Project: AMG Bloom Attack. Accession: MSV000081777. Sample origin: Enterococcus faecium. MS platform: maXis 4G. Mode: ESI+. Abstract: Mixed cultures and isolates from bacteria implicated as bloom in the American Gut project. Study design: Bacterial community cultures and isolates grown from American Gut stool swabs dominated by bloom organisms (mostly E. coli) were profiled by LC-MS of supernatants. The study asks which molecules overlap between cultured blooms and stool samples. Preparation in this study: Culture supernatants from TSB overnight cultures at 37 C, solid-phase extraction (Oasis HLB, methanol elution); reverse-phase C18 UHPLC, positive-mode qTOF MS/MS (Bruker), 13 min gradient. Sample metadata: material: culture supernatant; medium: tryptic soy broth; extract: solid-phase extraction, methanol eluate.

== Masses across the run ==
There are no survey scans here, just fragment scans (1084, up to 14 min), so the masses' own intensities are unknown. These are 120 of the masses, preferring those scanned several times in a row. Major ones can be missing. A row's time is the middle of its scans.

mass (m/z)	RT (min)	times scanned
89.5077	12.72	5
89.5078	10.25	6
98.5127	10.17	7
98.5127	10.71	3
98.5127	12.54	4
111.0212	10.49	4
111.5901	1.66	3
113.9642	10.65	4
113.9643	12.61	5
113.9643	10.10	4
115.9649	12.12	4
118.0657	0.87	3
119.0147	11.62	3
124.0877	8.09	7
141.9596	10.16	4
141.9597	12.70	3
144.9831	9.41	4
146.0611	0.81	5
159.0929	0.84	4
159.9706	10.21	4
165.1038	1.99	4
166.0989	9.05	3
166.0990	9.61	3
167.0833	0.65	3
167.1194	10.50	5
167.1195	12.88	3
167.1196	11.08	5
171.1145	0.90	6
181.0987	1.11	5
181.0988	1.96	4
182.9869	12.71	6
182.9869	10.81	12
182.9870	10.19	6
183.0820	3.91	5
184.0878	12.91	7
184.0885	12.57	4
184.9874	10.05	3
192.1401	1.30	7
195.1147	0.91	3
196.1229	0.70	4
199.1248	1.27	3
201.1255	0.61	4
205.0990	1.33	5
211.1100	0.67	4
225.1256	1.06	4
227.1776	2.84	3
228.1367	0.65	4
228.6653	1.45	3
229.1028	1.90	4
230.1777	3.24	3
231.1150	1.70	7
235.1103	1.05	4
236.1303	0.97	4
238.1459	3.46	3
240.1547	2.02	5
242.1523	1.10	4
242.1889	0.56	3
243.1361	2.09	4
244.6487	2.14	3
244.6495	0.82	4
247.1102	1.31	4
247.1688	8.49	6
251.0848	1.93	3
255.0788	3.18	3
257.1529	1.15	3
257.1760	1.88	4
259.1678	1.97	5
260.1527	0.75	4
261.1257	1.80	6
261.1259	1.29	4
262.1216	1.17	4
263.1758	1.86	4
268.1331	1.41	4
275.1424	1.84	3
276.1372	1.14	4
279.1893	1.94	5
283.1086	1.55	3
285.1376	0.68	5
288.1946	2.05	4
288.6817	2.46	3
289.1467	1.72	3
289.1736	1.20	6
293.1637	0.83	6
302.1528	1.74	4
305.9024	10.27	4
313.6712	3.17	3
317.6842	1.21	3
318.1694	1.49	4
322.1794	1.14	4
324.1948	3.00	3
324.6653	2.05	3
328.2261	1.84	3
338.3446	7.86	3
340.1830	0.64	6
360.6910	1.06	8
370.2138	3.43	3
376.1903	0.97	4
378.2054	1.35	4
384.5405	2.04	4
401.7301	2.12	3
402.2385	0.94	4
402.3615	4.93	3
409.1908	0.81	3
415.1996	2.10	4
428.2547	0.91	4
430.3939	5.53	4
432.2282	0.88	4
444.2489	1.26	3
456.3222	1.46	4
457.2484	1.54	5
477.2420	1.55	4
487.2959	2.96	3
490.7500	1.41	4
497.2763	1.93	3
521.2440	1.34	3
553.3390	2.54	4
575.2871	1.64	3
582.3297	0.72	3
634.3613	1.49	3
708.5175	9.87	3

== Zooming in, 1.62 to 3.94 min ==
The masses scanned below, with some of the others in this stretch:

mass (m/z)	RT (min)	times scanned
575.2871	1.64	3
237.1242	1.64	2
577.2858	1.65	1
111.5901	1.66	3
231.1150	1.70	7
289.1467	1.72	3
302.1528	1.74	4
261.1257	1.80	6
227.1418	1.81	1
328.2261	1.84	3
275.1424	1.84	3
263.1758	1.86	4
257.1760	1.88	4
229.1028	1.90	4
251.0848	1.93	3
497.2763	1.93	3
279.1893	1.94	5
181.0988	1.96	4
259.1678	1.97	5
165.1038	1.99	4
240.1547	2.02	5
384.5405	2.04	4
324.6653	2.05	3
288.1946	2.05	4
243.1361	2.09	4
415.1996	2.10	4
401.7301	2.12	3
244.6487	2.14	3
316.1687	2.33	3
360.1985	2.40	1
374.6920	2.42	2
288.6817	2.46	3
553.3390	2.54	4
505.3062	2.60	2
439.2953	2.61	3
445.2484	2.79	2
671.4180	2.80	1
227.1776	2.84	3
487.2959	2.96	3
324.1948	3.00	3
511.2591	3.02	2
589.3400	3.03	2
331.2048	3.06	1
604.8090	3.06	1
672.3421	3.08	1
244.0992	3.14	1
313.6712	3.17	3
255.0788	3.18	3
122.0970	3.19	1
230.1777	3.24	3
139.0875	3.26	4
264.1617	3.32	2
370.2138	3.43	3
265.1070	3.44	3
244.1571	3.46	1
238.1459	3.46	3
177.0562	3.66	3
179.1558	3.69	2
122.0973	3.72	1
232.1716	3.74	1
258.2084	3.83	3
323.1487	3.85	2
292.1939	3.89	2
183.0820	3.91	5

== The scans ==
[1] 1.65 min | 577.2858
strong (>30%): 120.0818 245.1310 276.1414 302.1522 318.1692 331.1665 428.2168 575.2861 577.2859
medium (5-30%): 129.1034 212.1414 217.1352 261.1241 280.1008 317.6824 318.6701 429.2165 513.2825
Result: Ion formula probably C27H39N6O8+. The selected precursor is its M+2 isotope peak. Estimated probability 0.70.

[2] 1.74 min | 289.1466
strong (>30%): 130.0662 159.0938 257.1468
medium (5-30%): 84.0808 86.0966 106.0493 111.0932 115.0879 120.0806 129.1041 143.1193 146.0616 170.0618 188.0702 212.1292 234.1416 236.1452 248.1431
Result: By mass alone: 115.0879 C5H11N2O+, 106.0493 C3H8NO3+, 86.0966 C5H12N+, 84.0808 C5H10N+.

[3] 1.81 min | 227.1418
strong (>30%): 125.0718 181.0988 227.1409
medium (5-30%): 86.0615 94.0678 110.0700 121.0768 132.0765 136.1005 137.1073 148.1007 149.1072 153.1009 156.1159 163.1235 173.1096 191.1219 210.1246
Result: Ion formula probably C16H19O+. Possibly formed in the source. Some main peaks are unassigned, so the spectrum may be mixed.

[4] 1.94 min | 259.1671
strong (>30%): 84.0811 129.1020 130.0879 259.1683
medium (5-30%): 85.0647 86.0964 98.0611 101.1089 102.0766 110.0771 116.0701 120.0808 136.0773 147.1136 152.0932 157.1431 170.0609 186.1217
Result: By mass alone: 157.1431 C7H17N4+, 116.0701 C5H10NO2+, 98.0611 C5H8NO+, 86.0964 C5H12N+, 84.0811 C5H10N+.

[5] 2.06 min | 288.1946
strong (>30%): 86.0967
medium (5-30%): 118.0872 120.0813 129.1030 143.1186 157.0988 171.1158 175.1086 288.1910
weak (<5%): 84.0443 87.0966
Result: Likely formula C13H25N3O4 ([M+H]+, ion C13H26N3O4+). Estimated probability 1.00. Class: Polypeptides.
Peaks: 84.0443 = C4H6NO+; 86.0967 = C5H12N+; 118.0872 = C5H12NO2+; 120.0813 = C8H10N+; 129.1030 = C6H13N2O+; 143.1186 = C7H15N2O+; 175.1086 = C7H15N2O3+; 288.1910 = C13H26N3O4+ precursor
Ranked candidates for C13H25N3O4 [M+H]+: 28% Leu-Gly-Val, CC(C)CC(N)C(=O)NCC(=O)NC(C(=O)O)C(C)C; 17% Ile-Gly-Val, CCC(C)C(N)C(=O)NCC(=O)NC(C(=O)O)C(C)C; 55% other

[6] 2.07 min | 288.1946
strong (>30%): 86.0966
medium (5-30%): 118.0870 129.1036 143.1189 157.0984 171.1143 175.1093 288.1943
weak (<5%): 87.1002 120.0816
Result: Likely formula C13H25N3O4 ([M+H]+, ion C13H26N3O4+). Estimated probability 0.99.
Peaks: 86.0966 = C5H12N+; 118.0870 = C5H12NO2+; 120.0816 = C8H10N+; 143.1189 = C7H15N2O+; 157.0984 = C7H13N2O2+; 288.1943 = C13H26N3O4+ precursor
Ranked candidates for C13H25N3O4 [M+H]+: 10% Gly-Val-Leu, CC(C)CC(NC(=O)C(NC(=O)CN)C(C)C)C(=O)O; 8% Gly-Leu-Val, CC(C)CC(NC(=O)CN)C(=O)NC(C(=O)O)C(C)C; 7% Leu-Gly-Val, CC(C)CC(N)C(=O)NCC(=O)NC(C(=O)O)C(C)C; 6% Gly-Ile-Val, CCC(C)C(NC(=O)CN)C(=O)NC(C(=O)O)C(C)C; 5% Gly-Val-Ile, CCC(C)C(NC(=O)C(NC(=O)CN)C(C)C)C(=O)O; 64% other

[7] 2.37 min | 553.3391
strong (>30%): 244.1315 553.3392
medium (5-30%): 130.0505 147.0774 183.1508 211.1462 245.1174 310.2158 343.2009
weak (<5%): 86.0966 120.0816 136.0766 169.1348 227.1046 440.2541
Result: Likely formula C26H44N6O7 ([M+H]+, ion C26H45N6O7+). Estimated probability 0.98.
Peaks: 120.0816 = C8H10N+; 130.0505 = C5H8NO3+; 136.0766 = C8H10NO+; 147.0774 = C5H11N2O3+; 211.1462 = C16H19+; 244.1315 = C15H18NO2+; 310.2158 = C21H28NO+; 343.2009 = C20H27N2O3+; 553.3392 = C26H45N6O7+ precursor
Ranked candidates for C26H44N6O7 [M+H]+: 49% CC(C)CC(N)C(=O)N1CCCC1C(=O)NC(C(=O)N1CCCC1C(=O)NC(CCC(N)=O)C(=O)O)C(C)C; 4% CCC(C)C(N)C(=O)N1CCCC1C(=O)NC(C(=O)N1CCCC1C(=O)NC(CCC(N)=O)C(=O)O)C(C)C (in silico); 47% other

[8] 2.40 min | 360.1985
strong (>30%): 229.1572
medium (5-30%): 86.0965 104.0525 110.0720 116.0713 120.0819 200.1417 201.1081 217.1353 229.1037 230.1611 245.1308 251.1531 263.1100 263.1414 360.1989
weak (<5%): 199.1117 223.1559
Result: Likely formula C16H29N3O4S ([M+H]+, ion C16H30N3O4S+). Estimated probability 0.88.
Peaks: 86.0965 = C5H12N+; 104.0525 = C4H10NS+; 110.0720 = C5H8N3+; 116.0713 = C5H10NO2+; 120.0819 = C8H10N+; 199.1117 = C14H15O+; 200.1417 = C14H18N+; 229.1037 = C15H17S+; 245.1308 = C11H21N2O2S+; 263.1100 = C15H19O2S+; 263.1414 = C11H23N2O3S+ (loss of C5H7NO)
Ranked candidates for C16H29N3O4S [M+H]+: 26% Met-Pro-Ile, CCC(C)C(NC(=O)C1CCCN1C(=O)C(N)CCSC)C(=O)O; 21% Met-Pro-Leu, CSCCC(N)C(=O)N1CCCC1C(=O)NC(CC(C)C)C(=O)O; 53% other

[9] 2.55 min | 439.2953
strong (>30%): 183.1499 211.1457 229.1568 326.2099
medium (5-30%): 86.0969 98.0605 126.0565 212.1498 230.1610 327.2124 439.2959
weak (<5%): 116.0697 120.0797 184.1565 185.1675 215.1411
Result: Likely formula C22H38N4O5 ([M+H]+, ion C22H39N4O5+). Estimated probability 0.98.
Peaks: 86.0969 = C5H12N+; 98.0605 = C5H8NO+; 116.0697 = C5H10NO2+; 120.0797 = C8H10N+; 183.1499 = C10H19N2O+
Ranked candidates for C22H38N4O5 [M+H]+: 9% CC(C)CC(N)C(=O)N1CCCC1C(=O)N1CCCC1C(=O)NC(CC(C)C)C(=O)O; 7% CCC(C)C(N)C(=O)N1CCCC1C(=O)N1CCCC1C(=O)NC(CC(C)C)C(=O)O (in silico); 4% CCC(C)C(NC(=O)C1CCCN1C(=O)C1CCCN1C(=O)C(N)CC(C)C)C(=O)O (in silico); 4% CCC(C)C(N)C(=O)N1CCCC1C(=O)N1CCCC1C(=O)NC(C(=O)O)C(C)CC (in silico); 76% other

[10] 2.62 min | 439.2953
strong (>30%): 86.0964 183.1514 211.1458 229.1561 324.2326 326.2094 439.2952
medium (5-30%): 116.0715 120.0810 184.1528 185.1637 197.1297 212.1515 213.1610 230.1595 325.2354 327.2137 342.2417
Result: Likely formula C22H38N4O5 ([M+H]+, ion C22H39N4O5+). Estimated probability 0.96. Class: Polypeptides.
Peaks: 86.0964 = C5H12N+; 116.0715 = C5H10NO2+; 120.0810 = C8H10N+; 185.1637 = C10H21N2O+; 197.1297 = C10H17N2O2+; 439.2952 = C22H39N4O5+ precursor
Ranked candidates for C22H38N4O5 [M+H]+: 7% CC(C)CC(N)C(=O)N1CCCC1C(=O)NC(CC(C)C)C(=O)N1CCCC1C(=O)O (in silico); 4% CCC(C)C(N)C(=O)N1CCCC1C(=O)NC(CC(C)C)C(=O)N1CCCC1C(=O)O (in silico); 3% CCC(C)C(NC(=O)C1CCCN1C(=O)C(N)CC(C)C)C(=O)N1CCCC1C(=O)O (in silico); 86% other

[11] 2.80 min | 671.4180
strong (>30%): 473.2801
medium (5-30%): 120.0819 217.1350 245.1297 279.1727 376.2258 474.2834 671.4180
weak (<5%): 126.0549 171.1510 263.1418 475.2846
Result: Tentatively CC(C)CC(NC(=O)C(Cc1ccccc1)NC(=O)C1CCCN1C(=O)C1CCCN1C(=O)C(NC(=O)C(N)C(C)C)C(C)C)C(=O)O or a related isomer (C35H54N6O7, [M+H]+). Estimated probability 0.58. Class: Polypeptides.
Peaks: 120.0819 = C8H10N+; 217.1350 = C13H17N2O+; 279.1727 = C20H23O+; 671.4180 = C35H55N6O7+ precursor

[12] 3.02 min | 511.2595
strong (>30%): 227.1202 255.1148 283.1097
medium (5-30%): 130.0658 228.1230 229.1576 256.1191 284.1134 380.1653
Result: Likely formula C27H34N4O6 ([M+H]+, ion C27H35N4O6+). Estimated probability 0.96.
Peaks: 130.0658 = C9H8N+; 229.1576 = C16H21O+; 283.1097 = C16H15N2O3+; 380.1653 = C26H22NO2+

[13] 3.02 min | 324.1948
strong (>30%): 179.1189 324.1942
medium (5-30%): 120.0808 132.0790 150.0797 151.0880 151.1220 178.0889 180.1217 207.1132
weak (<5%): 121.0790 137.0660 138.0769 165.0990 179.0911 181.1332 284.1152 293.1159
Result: Likely formula C16H25N3O4 ([M+H]+, ion C16H26N3O4+). Estimated probability 0.93. Class: Carboxylic acids and derivatives.
Peaks: 120.0808 = C8H10N+; 132.0790 = C9H10N+; 138.0769 = C4H12NO4+; 151.1220 = C9H15N2+; 179.1189 = C10H15N2O+; 181.1332 = C10H17N2O+; 207.1132 = C11H15N2O2+; 324.1942 = C16H26N3O4+ precursor

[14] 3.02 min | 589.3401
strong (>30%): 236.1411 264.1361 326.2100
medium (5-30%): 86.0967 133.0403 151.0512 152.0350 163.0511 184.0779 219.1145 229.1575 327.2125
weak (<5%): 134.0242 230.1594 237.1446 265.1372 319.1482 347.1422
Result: Likely formula C29H44N6O7 ([M+H]+, ion C29H45N6O7+). Estimated probability 0.94.
Peaks: 86.0967 = C5H12N+; 133.0403 = C7H5N2O+; 134.0242 = C7H4NO2+; 151.0512 = C7H7N2O2+; 152.0350 = C7H6NO3+; 163.0511 = C8H7N2O2+; 229.1575 = C16H21O+

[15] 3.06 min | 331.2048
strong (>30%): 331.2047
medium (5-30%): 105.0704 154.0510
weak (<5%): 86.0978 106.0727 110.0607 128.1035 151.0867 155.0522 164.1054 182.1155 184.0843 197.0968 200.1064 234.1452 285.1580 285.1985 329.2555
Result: Neutral losses: CH2O2 to 285.1985. By mass alone: 105.0704 C8H9+, 86.0978 C5H12N+.

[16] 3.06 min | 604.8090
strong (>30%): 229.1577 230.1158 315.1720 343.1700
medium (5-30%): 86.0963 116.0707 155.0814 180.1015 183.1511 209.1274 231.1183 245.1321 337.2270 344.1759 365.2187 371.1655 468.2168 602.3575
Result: By mass alone: 116.0707 C5H10NO2+, 86.0963 C5H12N+.

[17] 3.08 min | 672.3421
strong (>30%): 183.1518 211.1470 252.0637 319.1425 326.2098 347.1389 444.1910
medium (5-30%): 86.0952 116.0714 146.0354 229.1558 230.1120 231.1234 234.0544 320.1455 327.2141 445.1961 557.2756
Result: By mass alone: 116.0714 C5H10NO2+, 86.0952 C5H12N+.

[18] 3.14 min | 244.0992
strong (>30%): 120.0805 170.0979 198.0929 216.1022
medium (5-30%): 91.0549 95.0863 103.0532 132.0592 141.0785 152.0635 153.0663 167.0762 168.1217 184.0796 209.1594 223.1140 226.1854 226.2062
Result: Likely formula C14H13NO3 ([M+H]+, ion C14H14NO3+). This scan alone may not settle the call. Estimated probability 0.70.
Peaks: 91.0549 = C7H7+; 103.0532 = C8H7+; 120.0805 = C8H10N+; 198.0929 = C13H12NO+ (loss of CH2O2); 216.1022 = C13H14NO2+ (loss of CO)

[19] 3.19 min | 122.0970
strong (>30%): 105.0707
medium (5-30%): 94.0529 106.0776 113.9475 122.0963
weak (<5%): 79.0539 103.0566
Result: Ion formula C8H12N+; adduct and structure open. Estimated probability 1.00.
Peaks: 79.0539 = C6H7+ (loss of C2H5N); 105.0707 = C8H9+ (loss of NH3); 122.0963 = C8H12N+ precursor

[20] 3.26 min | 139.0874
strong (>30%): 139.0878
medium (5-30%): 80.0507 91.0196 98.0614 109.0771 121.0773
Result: Likely formula C7H10N2O ([M+H]+, ion C7H11N2O+). Estimated probability 0.91.
Peaks: 80.0507 = C5H6N+ (loss of C2H5NO); 98.0614 = C5H8NO+ (loss of C2H3N); 109.0771 = C6H9N2+ (loss of CH2O); 121.0773 = C7H9N2+ (loss of H2O); 139.0878 = C7H11N2O+ precursor

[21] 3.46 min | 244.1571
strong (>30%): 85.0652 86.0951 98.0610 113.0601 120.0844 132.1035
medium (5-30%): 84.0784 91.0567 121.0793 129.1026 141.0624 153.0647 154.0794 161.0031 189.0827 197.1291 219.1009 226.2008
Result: Ion formula C12H22NO4+; adduct and structure open. This scan alone may not settle the call. Some main peaks are unassigned, so the spectrum may be mixed.

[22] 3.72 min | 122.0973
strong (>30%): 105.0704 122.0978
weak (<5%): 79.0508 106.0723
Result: Ion formula C8H12N+; adduct and structure open. Estimated probability 1.00. Class: Benzene and substituted derivatives.
Peaks: 105.0704 = C8H9+ (loss of NH3)

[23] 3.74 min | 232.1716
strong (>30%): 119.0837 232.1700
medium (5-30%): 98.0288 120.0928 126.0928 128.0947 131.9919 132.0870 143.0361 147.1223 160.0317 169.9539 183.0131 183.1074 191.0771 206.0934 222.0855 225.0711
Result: Ion formula probably C15H22NO+. This scan alone may not settle the call.

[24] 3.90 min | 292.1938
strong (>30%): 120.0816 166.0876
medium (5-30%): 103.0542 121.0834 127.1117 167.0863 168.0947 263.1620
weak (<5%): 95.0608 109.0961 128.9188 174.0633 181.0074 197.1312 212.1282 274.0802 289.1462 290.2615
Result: Likely formula C17H25NO3 ([M+H]+, ion C17H26NO3+). Estimated probability 0.96. Class: Carboxylic acids and derivatives.
Peaks: 103.0542 = C8H7+; 120.0816 = C8H10N+; 127.1117 = C8H15O+; 166.0876 = C9H12NO2+; 263.1620 = C16H23O3+ (loss of CH3N)
Ranked candidates for C17H25NO3 [M+H]+: 50% Phe-C8:0, CCCCCCCC(=O)NC(Cc1ccccc1)C(=O)O; 50% other

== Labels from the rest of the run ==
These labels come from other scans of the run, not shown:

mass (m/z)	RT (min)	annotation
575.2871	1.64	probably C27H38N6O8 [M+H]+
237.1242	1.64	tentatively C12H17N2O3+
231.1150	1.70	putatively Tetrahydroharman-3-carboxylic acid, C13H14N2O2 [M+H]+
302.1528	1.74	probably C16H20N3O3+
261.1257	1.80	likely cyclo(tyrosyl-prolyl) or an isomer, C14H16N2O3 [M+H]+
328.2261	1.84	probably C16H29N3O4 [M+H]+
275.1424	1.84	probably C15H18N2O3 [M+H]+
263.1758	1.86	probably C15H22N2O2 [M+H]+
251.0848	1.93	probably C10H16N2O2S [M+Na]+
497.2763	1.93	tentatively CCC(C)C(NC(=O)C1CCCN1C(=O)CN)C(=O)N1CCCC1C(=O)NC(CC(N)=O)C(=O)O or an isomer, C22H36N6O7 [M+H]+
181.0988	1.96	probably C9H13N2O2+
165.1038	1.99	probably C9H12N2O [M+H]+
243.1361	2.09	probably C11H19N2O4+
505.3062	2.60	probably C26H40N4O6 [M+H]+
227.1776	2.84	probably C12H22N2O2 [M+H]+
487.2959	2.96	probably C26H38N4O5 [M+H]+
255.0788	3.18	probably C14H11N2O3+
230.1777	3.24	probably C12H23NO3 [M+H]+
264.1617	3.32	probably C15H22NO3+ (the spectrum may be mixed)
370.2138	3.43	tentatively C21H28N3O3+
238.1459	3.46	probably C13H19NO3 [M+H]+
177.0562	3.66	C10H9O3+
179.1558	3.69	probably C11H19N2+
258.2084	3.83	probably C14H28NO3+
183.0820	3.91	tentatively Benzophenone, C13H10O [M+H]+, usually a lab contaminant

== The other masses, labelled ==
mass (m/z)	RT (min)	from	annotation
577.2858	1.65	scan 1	perhaps an isotope peak of C27H39N6O8+
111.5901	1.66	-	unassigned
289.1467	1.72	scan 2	unassigned
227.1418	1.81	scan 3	tentatively C16H19O+ (the spectrum may be mixed)
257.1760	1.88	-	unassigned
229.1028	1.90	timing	probably [M+H]+ of the molecule that gives 251.0848 (C10H16N2O2S)
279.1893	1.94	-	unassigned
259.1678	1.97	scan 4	unassigned
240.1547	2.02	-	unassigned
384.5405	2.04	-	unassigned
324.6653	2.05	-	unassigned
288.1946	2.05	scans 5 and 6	probably C13H25N3O4 [M+H]+
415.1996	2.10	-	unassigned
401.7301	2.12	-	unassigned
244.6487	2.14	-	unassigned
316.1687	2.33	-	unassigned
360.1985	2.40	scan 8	probably C16H29N3O4S [M+H]+
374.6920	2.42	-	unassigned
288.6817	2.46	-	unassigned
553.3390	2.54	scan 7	probably C26H44N6O7 [M+H]+
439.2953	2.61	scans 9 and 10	probably C22H38N4O5 [M+H]+
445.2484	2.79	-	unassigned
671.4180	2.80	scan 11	tentatively CC(C)CC(NC(=O)C(Cc1ccccc1)NC(=O)C1CCCN1C(=O)C1CCCN1C(=O)C(NC(=O)C(N)C(C)C)C(C)C)C(=O)O or an isomer, C35H54N6O7 [M+H]+
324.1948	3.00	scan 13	probably C16H25N3O4 [M+H]+
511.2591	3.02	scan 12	probably C27H34N4O6 [M+H]+
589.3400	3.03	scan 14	probably C29H44N6O7 [M+H]+
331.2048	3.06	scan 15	unassigned
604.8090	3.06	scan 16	unassigned
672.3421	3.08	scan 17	unassigned
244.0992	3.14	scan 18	probably C14H13NO3 [M+H]+
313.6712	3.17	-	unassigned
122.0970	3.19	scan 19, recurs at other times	C8H12N+ (perhaps background, or a peak's tail)
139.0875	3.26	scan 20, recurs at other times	probably C7H10N2O [M+H]+ (perhaps background, or a peak's tail)
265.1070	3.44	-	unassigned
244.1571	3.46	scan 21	probably C12H22NO4+ (the spectrum may be mixed)
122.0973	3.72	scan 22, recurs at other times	C8H12N+ (perhaps background, or a peak's tail)
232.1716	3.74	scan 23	tentatively C15H22NO+
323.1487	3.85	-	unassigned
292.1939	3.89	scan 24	probably C17H25NO3 [M+H]+

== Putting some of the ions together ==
- At 1.93 min, 2 masses probably come from one molecule, C10H16N2O2S: 251.0848 [M+Na]+ and 229.1028 [M+H]+.